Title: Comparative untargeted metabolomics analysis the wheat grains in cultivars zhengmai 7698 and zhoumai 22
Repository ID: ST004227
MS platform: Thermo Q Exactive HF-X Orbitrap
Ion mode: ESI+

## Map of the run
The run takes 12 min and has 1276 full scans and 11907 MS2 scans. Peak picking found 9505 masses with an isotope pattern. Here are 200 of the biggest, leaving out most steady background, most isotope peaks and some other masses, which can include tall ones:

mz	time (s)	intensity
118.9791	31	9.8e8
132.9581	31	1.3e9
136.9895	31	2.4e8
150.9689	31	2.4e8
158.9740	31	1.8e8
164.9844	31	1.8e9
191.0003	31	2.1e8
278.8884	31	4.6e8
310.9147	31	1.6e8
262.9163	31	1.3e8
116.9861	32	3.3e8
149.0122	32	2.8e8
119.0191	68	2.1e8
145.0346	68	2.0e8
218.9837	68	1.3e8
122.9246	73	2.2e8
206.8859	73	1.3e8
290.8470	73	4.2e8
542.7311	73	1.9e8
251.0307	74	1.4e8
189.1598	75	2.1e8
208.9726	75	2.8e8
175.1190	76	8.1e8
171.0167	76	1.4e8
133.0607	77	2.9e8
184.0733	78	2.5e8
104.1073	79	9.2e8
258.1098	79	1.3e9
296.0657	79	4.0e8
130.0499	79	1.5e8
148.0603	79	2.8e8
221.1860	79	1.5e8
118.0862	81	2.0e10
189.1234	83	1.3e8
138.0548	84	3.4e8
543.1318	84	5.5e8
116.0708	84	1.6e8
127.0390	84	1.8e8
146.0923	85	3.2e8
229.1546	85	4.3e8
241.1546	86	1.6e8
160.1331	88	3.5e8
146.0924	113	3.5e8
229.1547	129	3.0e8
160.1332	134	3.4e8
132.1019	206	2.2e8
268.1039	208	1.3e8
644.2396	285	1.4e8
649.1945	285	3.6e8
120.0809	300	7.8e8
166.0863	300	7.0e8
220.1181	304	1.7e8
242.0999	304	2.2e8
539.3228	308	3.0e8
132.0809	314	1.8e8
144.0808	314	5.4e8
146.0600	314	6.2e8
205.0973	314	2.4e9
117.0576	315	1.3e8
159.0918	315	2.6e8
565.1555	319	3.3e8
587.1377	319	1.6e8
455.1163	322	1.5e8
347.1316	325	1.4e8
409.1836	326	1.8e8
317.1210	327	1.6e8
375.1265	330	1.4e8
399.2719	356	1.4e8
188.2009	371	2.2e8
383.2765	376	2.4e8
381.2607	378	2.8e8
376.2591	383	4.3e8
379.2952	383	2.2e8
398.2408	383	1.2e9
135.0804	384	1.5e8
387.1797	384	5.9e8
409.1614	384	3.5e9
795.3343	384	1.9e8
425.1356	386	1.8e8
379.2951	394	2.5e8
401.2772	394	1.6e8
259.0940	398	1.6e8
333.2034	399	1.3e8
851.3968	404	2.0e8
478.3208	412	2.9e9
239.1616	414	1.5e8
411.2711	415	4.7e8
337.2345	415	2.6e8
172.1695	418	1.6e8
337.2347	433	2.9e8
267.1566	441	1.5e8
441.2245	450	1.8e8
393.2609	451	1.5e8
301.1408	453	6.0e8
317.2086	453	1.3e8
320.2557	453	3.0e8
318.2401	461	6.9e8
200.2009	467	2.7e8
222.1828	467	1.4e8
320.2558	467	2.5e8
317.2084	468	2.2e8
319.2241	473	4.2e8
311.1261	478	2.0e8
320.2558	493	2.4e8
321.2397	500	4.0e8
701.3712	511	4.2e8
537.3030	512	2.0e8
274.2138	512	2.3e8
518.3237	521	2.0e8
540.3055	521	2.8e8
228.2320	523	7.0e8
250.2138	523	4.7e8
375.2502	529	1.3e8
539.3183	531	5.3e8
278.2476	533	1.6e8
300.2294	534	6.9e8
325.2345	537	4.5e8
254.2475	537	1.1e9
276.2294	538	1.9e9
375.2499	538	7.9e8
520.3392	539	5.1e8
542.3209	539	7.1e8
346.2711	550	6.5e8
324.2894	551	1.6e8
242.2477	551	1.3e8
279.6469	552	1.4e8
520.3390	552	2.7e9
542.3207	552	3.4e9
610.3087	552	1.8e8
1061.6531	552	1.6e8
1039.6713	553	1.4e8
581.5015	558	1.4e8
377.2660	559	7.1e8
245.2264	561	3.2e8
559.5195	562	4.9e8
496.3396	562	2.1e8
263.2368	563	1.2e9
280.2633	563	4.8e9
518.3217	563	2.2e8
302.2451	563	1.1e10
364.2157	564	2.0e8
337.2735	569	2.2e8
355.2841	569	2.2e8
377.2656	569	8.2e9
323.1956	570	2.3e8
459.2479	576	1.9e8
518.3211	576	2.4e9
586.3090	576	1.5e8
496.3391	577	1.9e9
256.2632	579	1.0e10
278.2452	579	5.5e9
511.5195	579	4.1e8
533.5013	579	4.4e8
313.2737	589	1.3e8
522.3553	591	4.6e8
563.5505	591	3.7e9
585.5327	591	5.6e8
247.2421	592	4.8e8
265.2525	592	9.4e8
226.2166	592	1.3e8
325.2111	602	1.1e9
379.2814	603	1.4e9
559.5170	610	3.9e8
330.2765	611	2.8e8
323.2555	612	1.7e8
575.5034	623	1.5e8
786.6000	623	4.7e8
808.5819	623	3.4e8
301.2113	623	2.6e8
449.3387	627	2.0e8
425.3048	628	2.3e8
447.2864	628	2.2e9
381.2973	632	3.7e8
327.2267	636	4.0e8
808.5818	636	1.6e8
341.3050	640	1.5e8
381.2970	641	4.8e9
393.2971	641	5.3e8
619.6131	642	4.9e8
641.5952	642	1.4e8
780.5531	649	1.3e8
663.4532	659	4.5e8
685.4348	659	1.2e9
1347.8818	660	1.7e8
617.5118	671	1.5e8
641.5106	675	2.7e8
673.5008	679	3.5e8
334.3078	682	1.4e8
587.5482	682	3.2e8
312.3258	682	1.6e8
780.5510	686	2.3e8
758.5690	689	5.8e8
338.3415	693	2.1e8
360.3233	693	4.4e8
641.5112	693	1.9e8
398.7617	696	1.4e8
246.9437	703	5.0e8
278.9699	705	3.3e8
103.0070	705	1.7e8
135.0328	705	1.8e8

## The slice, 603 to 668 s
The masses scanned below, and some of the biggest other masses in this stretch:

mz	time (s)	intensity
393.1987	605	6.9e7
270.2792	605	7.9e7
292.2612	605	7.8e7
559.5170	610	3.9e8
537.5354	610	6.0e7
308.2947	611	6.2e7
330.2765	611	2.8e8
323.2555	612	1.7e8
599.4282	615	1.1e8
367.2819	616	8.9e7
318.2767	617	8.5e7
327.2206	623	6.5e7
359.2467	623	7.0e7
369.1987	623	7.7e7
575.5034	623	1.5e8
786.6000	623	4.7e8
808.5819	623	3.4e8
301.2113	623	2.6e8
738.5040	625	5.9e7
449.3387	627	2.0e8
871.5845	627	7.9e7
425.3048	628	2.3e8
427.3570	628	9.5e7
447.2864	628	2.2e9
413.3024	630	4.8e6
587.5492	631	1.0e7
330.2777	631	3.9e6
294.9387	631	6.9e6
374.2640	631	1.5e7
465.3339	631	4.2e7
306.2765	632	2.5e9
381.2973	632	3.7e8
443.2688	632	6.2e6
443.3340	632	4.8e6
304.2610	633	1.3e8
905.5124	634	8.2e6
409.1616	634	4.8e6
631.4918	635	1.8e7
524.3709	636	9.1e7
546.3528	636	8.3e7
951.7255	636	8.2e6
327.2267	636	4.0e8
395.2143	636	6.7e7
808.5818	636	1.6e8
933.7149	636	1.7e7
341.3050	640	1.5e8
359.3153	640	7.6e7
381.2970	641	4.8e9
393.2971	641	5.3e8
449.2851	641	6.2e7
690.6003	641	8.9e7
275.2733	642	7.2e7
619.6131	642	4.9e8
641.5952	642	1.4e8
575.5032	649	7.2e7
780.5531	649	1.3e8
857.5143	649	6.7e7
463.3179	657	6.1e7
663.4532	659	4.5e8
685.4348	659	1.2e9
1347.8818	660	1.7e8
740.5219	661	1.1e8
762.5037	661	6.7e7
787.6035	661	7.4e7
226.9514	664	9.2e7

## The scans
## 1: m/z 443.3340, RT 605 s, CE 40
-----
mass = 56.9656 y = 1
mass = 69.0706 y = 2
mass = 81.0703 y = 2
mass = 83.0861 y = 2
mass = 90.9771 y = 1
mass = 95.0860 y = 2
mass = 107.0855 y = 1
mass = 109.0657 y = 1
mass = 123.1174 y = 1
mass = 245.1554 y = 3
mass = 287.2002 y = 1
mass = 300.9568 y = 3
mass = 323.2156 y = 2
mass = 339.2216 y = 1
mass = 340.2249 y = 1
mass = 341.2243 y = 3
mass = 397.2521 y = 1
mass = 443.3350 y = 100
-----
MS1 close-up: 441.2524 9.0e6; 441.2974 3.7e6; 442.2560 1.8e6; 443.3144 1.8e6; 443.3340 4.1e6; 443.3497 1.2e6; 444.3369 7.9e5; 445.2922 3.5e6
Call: Fragments with one fitting formula: 123.1174 C9H15+, 109.0657 C7H9O+, 107.0855 C8H11+, 95.0860 C7H11+, 83.0861 C6H11+, 81.0703 C6H9+, 69.0706 C5H9+. No confident formula. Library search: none.

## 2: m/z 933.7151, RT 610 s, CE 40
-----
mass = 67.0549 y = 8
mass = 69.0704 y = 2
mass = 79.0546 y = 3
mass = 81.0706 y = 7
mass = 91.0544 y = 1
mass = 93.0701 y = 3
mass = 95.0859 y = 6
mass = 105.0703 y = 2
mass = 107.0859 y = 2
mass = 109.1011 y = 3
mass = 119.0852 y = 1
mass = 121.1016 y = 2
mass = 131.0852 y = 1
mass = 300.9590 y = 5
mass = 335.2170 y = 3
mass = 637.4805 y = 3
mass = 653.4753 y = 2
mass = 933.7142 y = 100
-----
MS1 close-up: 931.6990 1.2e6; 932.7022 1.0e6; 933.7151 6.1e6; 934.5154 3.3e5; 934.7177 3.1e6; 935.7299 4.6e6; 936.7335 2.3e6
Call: Ion formula probably C57H98NaO8+.
Peak formulas, by exact mass:
  933.7142 C57H98NaO8+ precursor
  653.4753 C39H66NaO6+
  637.4805 C39H66NaO5+
  131.0852 C10H11+
  121.1016 C9H13+
  119.0852 C9H11+
  109.1011 C8H13+
  107.0859 C8H11+
  105.0703 C8H9+
  95.0859 C7H11+
  93.0701 C7H9+
  91.0544 C7H7+
  81.0706 C6H9+
  79.0546 C6H7+
  69.0704 C5H9+
  67.0549 C5H7+

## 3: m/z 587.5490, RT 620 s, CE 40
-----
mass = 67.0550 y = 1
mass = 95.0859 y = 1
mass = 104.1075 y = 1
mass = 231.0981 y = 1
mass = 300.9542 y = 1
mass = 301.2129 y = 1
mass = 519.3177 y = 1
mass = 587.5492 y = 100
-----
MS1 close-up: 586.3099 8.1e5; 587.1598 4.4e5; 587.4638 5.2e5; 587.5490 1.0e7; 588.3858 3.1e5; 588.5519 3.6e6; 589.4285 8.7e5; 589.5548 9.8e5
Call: The ion is C36H72N2NaO2+. Another ion of the same compound would help confirm this.

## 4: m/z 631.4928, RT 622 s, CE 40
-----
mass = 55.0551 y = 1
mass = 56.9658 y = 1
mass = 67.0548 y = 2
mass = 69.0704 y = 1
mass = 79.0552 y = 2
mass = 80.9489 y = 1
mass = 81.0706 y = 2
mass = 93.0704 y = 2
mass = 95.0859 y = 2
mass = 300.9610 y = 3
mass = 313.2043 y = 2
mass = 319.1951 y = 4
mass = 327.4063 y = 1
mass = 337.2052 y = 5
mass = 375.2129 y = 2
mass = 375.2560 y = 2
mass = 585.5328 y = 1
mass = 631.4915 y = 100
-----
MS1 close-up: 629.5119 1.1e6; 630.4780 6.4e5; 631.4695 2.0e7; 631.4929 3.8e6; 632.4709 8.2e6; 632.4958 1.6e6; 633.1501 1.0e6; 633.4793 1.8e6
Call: The ion is C37H68NaO6+. This scan alone may not settle the call. The spectrum may be mixed.

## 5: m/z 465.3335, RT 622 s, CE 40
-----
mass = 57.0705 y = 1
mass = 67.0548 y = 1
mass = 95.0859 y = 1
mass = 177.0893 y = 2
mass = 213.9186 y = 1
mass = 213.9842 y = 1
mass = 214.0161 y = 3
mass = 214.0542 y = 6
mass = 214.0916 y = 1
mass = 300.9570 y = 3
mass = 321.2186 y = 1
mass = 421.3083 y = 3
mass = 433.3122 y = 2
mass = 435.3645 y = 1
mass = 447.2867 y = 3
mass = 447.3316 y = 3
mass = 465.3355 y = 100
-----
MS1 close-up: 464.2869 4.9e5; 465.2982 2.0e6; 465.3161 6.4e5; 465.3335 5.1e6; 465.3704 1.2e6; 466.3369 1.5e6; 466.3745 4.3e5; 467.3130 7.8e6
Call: The ion is C29H46NaO3+. Another ion of the same compound would help confirm this.

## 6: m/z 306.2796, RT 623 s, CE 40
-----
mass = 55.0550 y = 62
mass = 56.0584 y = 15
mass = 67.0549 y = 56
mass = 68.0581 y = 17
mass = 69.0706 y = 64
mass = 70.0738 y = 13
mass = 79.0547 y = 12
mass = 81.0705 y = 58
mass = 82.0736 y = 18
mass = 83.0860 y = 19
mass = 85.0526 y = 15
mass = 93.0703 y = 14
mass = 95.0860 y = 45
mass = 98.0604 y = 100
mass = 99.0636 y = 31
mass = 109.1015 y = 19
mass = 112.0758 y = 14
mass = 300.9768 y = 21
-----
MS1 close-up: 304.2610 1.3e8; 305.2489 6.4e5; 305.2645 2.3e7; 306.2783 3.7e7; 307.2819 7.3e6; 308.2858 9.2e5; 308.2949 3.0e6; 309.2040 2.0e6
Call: C20H36NO+; most likely C20H35NO as [M+H]+. No structure assigned.
Peak formulas, by exact mass:
  112.0758 C6H10NO+
  109.1015 C8H13+
  98.0604 C5H8NO+
  95.0860 C7H11+
  93.0703 C7H9+
  83.0860 C6H11+
  81.0705 C6H9+
  79.0547 C6H7+
  69.0706 C5H9+
  67.0549 C5H7+
  55.0550 C4H7+

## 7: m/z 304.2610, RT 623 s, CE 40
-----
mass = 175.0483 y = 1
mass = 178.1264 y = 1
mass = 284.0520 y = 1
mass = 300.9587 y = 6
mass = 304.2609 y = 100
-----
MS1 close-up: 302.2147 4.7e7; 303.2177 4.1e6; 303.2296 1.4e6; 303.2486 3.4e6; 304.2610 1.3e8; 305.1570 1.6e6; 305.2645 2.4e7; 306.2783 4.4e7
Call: Ion formula probably C18H35NNaO+. Possibly formed in the source.

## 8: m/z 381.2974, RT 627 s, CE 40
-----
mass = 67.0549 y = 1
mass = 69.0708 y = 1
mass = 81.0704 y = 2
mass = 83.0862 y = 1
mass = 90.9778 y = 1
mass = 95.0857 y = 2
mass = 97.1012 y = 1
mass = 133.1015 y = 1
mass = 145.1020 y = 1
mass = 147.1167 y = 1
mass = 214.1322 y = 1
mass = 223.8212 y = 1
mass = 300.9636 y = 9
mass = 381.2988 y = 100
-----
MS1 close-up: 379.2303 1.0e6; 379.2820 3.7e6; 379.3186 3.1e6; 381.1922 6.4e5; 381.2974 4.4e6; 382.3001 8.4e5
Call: The ion is C21H42NaO4+. Another ion of the same compound would help confirm this.
Peak formulas, by exact mass:
  381.2988 C21H42NaO4+ precursor
  147.1167 C11H15+
  145.1020 C11H13+
  133.1015 C10H13+
  97.1012 C7H13+
  95.0857 C7H11+
  83.0862 C6H11+
  81.0704 C6H9+
  69.0708 C5H9+
  67.0549 C5H7+

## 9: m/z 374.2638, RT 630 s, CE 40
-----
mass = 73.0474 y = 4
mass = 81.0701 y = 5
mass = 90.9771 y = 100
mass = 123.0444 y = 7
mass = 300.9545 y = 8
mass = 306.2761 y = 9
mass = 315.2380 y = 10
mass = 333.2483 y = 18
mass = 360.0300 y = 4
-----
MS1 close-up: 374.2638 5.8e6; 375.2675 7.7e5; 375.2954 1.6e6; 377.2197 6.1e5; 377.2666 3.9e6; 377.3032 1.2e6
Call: Fragments with one fitting formula: 123.0444 C7H7O2+, 81.0701 C6H9+. No confident formula. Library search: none.

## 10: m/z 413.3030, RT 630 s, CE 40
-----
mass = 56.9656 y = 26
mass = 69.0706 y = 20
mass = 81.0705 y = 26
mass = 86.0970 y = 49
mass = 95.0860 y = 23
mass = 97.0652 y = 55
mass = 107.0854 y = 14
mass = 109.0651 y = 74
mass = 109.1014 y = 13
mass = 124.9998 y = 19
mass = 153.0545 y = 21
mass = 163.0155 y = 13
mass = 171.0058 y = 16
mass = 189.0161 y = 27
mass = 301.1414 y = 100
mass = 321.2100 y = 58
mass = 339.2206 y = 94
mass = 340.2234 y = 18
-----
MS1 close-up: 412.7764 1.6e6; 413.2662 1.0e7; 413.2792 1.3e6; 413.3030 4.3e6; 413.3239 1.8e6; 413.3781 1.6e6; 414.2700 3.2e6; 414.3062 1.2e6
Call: Fragments with one fitting formula: 109.1014 C8H13+, 109.0651 C7H9O+, 107.0854 C8H11+, 97.0652 C6H9O+, 95.0860 C7H11+, 86.0970 C5H12N+, 81.0705 C6H9+, 69.0706 C5H9+. No confident formula. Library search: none. The spectrum may be mixed.

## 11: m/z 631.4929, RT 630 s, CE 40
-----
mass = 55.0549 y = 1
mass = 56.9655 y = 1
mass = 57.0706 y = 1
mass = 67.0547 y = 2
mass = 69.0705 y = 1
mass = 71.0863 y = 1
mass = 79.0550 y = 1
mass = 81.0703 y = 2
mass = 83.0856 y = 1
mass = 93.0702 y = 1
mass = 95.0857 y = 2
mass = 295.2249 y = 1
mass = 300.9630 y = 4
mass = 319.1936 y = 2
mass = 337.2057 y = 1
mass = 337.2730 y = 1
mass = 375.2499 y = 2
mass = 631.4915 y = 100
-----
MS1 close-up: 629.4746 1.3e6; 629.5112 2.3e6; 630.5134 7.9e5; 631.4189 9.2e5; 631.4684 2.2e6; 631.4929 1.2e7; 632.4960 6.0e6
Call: The ion is C37H68NaO6+. Likely class: Glycerolipids. This scan alone may not settle the call.
Peak formulas, by exact mass:
  631.4915 C37H68NaO6+ precursor
  375.2499 C21H36NaO4+
  337.2730 C19H38NaO3+
  295.2249 C16H32NaO3+
  95.0857 C7H11+
  93.0702 C7H9+
  83.0856 C6H11+
  81.0703 C6H9+
  79.0550 C6H7+
  71.0863 C5H11+
  69.0705 C5H9+
  67.0547 C5H7+
  57.0706 C4H9+
  55.0549 C4H7+

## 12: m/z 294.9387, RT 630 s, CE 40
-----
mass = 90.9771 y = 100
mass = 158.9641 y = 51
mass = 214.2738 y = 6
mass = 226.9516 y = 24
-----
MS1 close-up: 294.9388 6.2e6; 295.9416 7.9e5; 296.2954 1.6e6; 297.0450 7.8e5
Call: Likely salt cluster ion.

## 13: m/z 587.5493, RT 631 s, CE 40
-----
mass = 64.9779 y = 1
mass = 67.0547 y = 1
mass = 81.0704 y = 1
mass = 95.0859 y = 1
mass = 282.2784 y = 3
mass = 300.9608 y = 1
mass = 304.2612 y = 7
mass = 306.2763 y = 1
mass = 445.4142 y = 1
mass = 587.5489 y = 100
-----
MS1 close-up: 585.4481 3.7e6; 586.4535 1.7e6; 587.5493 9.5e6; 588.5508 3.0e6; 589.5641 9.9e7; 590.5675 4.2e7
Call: C36H72N2NaO2+; most likely C36H72N2O2 as [M+Na]+. No structure assigned. Another ion of the same compound would help confirm this.
Peak formulas, by exact mass:
  587.5489 C36H72N2NaO2+ precursor
  445.4142 C27H54N2NaO+
  306.2763 C18H37NNaO+
  304.2612 C18H35NNaO+
  95.0859 C7H11+
  81.0704 C6H9+
  67.0547 C5H7+

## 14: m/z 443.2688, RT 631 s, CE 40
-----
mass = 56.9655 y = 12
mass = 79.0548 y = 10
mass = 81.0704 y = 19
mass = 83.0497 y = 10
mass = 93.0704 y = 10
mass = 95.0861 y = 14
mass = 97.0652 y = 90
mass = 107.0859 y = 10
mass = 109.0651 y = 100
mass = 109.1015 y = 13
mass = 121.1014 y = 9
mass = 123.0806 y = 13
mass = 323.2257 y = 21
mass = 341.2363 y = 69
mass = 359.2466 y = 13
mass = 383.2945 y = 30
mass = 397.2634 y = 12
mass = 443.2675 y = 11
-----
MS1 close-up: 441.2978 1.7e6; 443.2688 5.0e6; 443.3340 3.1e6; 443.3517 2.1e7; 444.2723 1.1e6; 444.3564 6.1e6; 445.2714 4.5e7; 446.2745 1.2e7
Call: Candidate ion formulas, none certain: C29H35N2O2+, score 0.64; C23H40ClN2O4+, score 0.08. The first would be C29H34N2O2 as [M+H]+. Under C29H35N2O2+: assigned product ions: 397.2634 C28H33N2+, 123.0806 C8H11O+, 121.1014 C9H13+, 109.1015 C8H13+, 109.0651 C7H9O+, 107.0859 C8H11+, 97.0652 C6H9O+, 95.0861 C7H11+, 93.0704 C7H9+, 83.0497 C5H7O+, 81.0704 C6H9+, 79.0548 C6H7+. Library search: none. The spectrum may be mixed.

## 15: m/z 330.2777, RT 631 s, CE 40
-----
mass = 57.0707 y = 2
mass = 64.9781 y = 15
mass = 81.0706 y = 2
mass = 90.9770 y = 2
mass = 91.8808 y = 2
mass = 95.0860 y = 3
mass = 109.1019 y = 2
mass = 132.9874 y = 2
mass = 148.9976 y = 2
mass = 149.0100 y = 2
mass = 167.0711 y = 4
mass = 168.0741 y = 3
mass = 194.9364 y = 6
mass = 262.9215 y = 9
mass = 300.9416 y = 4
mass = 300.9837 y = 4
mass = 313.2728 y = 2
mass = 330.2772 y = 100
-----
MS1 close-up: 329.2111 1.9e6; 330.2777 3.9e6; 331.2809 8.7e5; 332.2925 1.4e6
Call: Ion formula probably C20H37NNaO+. Another ion of the same compound would help confirm this.

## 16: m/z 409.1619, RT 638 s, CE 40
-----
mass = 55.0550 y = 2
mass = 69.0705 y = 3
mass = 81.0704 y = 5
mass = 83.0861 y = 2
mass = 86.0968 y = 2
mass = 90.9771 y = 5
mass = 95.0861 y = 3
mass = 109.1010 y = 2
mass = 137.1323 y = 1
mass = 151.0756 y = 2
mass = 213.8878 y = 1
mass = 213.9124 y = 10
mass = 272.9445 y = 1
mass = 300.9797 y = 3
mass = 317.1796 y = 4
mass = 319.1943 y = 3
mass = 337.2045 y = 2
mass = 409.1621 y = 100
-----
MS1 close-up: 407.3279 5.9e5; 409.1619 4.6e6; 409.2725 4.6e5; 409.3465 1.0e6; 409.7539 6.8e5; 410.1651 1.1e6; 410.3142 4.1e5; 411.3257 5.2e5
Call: Fragments with one fitting formula: 137.1323 C10H17+, 109.1010 C8H13+, 95.0861 C7H11+, 86.0968 C5H12N+, 83.0861 C6H11+, 81.0704 C6H9+, 69.0705 C5H9+, 55.0550 C4H7+. Often a marker: 86.0968 (leucine or isoleucine immonium); isomers are possible. No confident formula. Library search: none.

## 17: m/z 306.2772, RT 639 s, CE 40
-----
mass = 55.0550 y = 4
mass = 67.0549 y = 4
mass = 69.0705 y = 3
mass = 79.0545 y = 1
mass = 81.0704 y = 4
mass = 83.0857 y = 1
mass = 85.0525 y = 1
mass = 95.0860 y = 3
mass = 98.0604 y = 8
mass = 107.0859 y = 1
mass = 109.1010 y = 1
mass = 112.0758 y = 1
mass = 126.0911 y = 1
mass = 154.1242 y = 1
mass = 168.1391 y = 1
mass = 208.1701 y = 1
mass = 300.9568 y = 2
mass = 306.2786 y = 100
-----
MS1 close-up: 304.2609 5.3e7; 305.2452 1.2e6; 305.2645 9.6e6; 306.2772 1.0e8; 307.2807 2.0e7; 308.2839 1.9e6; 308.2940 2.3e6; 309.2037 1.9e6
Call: C20H36NO+; most likely C20H35NO as [M+H]+. No structure assigned.
Peak formulas, by exact mass:
  306.2786 C20H36NO+ precursor
  208.1701 C13H22NO+
  168.1391 C10H18NO+
  126.0911 C7H12NO+
  112.0758 C6H10NO+
  109.1010 C8H13+
  107.0859 C8H11+
  98.0604 C5H8NO+
  95.0860 C7H11+
  83.0857 C6H11+
  81.0704 C6H9+
  79.0545 C6H7+
  69.0705 C5H9+
  67.0549 C5H7+
  55.0550 C4H7+

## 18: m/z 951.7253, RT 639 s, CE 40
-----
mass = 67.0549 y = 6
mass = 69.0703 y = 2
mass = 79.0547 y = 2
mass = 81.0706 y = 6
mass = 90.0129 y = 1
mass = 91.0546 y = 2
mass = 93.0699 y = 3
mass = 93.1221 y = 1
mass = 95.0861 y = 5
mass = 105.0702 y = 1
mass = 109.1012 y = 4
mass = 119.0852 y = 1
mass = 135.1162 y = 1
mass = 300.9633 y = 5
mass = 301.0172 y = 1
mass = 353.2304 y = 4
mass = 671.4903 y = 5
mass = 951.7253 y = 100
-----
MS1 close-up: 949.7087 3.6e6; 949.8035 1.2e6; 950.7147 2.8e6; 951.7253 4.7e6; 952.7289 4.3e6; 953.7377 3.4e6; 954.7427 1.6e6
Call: Ion formula probably C57H100NaO9+.
Peak formulas, by exact mass:
  951.7253 C57H100NaO9+ precursor
  353.2304 C18H34NaO5+
  119.0852 C9H11+
  109.1012 C8H13+
  105.0702 C8H9+
  95.0861 C7H11+
  93.0699 C7H9+
  91.0546 C7H7+
  81.0706 C6H9+
  79.0547 C6H7+
  69.0703 C5H9+
  67.0549 C5H7+

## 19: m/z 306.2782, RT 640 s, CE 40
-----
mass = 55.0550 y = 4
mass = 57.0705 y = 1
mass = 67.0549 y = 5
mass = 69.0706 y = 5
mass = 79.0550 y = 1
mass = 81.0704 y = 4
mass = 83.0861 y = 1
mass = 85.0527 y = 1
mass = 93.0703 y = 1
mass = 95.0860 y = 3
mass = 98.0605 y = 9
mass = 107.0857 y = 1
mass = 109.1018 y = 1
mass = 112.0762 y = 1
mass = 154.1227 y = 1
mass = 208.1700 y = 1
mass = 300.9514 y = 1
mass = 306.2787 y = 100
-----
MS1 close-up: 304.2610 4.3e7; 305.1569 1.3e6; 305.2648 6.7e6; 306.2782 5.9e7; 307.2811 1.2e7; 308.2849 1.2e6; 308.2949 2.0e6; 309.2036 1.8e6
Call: C20H36NO+; most likely C20H35NO as [M+H]+. No structure assigned.
Peak formulas, by exact mass:
  306.2787 C20H36NO+ precursor
  208.1700 C13H22NO+
  154.1227 C9H16NO+
  112.0762 C6H10NO+
  109.1018 C8H13+
  107.0857 C8H11+
  98.0605 C5H8NO+
  95.0860 C7H11+
  93.0703 C7H9+
  83.0861 C6H11+
  81.0704 C6H9+
  79.0550 C6H7+
  69.0706 C5H9+
  67.0549 C5H7+
  57.0705 C4H9+
  55.0550 C4H7+

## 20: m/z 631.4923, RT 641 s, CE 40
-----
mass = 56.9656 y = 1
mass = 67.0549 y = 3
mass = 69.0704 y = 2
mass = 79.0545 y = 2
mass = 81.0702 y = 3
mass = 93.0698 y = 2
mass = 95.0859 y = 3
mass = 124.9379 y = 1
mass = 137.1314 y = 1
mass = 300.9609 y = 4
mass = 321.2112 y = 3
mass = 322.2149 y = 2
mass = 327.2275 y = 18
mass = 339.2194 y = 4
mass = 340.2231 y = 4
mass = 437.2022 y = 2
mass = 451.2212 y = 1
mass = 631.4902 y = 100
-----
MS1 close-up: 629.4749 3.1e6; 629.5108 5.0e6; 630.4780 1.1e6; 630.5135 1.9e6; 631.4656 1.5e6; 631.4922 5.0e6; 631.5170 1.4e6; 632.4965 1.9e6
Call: The ion is C37H68NaO6+. This scan alone may not settle the call.

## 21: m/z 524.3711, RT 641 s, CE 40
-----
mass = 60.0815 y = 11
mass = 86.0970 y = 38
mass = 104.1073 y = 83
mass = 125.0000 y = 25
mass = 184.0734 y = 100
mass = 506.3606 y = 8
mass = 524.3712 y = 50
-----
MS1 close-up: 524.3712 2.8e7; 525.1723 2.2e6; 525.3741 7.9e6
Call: [M+H]+ of LPC 18:0, C26H54NO7P (rule-based lipid annotation).
Peak formulas, by exact mass:
  524.3712 C26H55NO7P+ precursor
  506.3606 C26H53NO6P+
  184.0734 C5H15NO4P+
  125.0000 C2H6O4P+
  104.1073 C5H14NO+
  86.0970 C5H12N+
  60.0815 C3H10N+

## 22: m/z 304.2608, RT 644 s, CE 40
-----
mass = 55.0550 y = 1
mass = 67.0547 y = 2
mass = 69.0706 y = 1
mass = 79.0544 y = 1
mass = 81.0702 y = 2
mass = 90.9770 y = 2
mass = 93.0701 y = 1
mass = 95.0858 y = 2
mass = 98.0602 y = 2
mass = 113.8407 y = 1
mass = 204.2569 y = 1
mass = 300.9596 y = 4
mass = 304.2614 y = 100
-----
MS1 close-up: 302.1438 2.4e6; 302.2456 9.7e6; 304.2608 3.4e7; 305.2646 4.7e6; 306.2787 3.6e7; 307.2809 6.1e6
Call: Ion formula probably C18H35NNaO+. Possibly formed in the source.
Peak formulas, by exact mass:
  304.2614 C18H35NNaO+ precursor
  98.0602 C5H8NO+
  95.0858 C7H11+
  93.0701 C7H9+
  81.0702 C6H9+
  79.0544 C6H7+
  69.0706 C5H9+
  67.0547 C5H7+
  55.0550 C4H7+

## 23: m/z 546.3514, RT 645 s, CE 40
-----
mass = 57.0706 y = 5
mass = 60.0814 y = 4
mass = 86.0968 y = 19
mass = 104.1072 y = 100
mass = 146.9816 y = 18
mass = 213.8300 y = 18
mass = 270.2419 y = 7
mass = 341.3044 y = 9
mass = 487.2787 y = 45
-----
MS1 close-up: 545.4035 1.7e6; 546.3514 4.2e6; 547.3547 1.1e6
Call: Appears at about the same time as scan 21, and the two masses fit one molecule, C26H54NO7P, as [M+H]+ there and [M+Na]+ here. That would make the ion C26H54NNaO7P+.
Peak formulas, by exact mass:
  487.2787 C23H45NaO7P+
  341.3044 C21H41O3+
  146.9816 C2H5NaO4P+
  104.1072 C5H14NO+
  86.0968 C5H12N+
  60.0814 C3H10N+
  57.0706 C4H9+

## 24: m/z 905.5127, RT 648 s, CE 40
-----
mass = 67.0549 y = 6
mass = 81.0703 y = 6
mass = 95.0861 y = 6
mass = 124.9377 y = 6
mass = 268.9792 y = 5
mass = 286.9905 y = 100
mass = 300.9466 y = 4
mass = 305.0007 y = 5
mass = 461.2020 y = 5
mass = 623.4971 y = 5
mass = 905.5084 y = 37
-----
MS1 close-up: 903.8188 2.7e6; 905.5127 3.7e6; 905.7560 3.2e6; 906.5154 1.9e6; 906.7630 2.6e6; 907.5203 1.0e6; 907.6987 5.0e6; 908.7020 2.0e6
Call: Fragments with one fitting formula: 95.0861 C7H11+, 81.0703 C6H9+, 67.0549 C5H7+. No confident formula. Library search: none.

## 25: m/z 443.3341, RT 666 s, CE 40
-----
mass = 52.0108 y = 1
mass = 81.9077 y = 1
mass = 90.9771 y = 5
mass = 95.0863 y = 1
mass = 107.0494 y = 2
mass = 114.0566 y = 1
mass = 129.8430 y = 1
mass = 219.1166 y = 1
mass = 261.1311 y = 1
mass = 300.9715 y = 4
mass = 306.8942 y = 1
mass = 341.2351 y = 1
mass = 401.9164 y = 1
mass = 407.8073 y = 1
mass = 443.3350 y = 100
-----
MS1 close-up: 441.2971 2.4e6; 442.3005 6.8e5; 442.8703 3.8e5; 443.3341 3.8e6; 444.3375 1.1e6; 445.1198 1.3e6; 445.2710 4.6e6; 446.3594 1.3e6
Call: Fragments with one fitting formula: 107.0494 C7H7O+, 95.0863 C7H11+. No confident formula. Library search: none.

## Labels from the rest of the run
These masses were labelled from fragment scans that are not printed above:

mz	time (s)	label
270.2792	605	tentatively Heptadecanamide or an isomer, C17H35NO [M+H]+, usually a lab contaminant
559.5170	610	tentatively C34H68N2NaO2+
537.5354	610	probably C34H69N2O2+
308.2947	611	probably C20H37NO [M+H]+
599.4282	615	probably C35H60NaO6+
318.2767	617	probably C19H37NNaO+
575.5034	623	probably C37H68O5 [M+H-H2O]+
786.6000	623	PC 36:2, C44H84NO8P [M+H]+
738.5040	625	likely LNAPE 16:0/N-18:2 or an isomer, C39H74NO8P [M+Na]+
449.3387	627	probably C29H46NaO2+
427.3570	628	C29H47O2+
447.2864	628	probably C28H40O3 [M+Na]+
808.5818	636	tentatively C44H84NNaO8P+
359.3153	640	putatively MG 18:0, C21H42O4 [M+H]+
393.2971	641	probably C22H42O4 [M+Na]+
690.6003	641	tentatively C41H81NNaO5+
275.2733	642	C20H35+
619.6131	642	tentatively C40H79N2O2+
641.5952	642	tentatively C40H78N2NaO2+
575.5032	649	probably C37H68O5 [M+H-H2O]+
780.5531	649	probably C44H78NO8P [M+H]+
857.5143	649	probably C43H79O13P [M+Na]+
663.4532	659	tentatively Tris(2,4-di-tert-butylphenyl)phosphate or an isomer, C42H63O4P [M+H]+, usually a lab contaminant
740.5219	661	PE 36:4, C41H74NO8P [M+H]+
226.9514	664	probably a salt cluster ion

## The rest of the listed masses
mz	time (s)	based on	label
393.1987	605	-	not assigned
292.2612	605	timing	probably [M+Na]+ of the molecule that gives 270.2792 (tentatively Heptadecanamide or an isomer), usually a lab contaminant
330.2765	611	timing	probably [M+Na]+ of the molecule that gives 308.2947 (C20H37NO)
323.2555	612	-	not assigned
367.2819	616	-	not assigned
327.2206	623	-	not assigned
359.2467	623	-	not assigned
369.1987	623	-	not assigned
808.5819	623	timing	probably [M+Na]+ of the molecule that gives 786.6000 (PC 36:2)
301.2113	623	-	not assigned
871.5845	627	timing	probably [2M+Na]+ of the molecule that gives 447.2864 (C28H40O3)
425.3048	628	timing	probably [M+H]+ of the molecule that gives 447.2864 (C28H40O3)
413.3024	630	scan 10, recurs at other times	not assigned (perhaps background, or a peak's tail)
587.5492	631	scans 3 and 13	probably C36H72N2O2 [M+Na]+
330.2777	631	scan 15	tentatively C20H37NNaO+
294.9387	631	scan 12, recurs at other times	probably a salt cluster ion (perhaps background, or a peak's tail)
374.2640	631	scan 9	not assigned
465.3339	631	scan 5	probably C29H46NaO3+
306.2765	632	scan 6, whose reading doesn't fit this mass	not assigned
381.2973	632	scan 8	probably C21H42NaO4+
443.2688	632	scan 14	not assigned
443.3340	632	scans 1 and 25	not assigned
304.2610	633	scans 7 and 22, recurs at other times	tentatively C18H35NNaO+ (perhaps background, or a peak's tail)
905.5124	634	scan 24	not assigned
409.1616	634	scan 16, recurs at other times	not assigned (perhaps background, or a peak's tail)
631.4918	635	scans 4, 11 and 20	probably C37H68NaO6+ (the spectrum may be mixed)
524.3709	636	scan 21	LPC 18:0, C26H54NO7P [M+H]+
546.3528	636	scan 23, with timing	probably [M+Na]+ of the molecule that gives 524.3709 (LPC 18:0)
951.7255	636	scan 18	tentatively C57H100NaO9+
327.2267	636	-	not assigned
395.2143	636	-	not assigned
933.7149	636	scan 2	tentatively C57H98NaO8+
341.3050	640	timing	probably [M+H-H2O]+ of the molecule that gives 359.3153 (putatively MG 18:0)
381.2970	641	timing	probably [M+Na]+ of the molecule that gives 359.3153 (putatively MG 18:0)
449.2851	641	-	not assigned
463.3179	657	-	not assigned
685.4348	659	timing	probably [M+Na]+ of the molecule that gives 663.4532 (tentatively Tris(2,4-di-tert-butylphenyl)phosphate or an isomer), usually a lab contaminant
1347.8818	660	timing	probably [2M+Na]+ of the molecule that gives 663.4532 (tentatively Tris(2,4-di-tert-butylphenyl)phosphate or an isomer), usually a lab contaminant
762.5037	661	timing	probably [M+Na]+ of the molecule that gives 740.5219 (PE 36:4)
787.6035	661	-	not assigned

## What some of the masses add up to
- At 605 s, 2 masses probably come from one molecule, tentatively Heptadecanamide or an isomer (C17H35NO), usually a lab contaminant: 270.2792 [M+H]+ and 292.2612 [M+Na]+.
- At 611 s, 2 masses probably come from one molecule, C20H37NO: 308.2947 [M+H]+ and 330.2765 [M+Na]+.
- At 623 s, 2 masses probably come from one molecule, PC 36:2 (C44H84NO8P): 786.6000 [M+H]+ and 808.5819 [M+Na]+.
- At 628 s, 3 masses probably come from one molecule, C28H40O3: 447.2864 [M+Na]+, 425.3048 [M+H]+ and 871.5845 [2M+Na]+.
- At 636 s, 2 masses probably come from one molecule, LPC 18:0 (C26H54NO7P): 524.3709 [M+H]+ and 546.3528 [M+Na]+.
- At 640 s, 3 masses probably come from one molecule, putatively MG 18:0 (C21H42O4): 359.3153 [M+H]+, 381.2970 [M+Na]+ and 341.3050 [M+H-H2O]+.
- At 659 s, 3 masses probably come from one molecule, tentatively Tris(2,4-di-tert-butylphenyl)phosphate or an isomer (C42H63O4P), usually a lab contaminant: 663.4532 [M+H]+, 685.4348 [M+Na]+ and 1347.8818 [2M+Na]+.
- At 661 s, 2 masses probably come from one molecule, PE 36:4 (C41H74NO8P): 740.5219 [M+H]+ and 762.5037 [M+Na]+.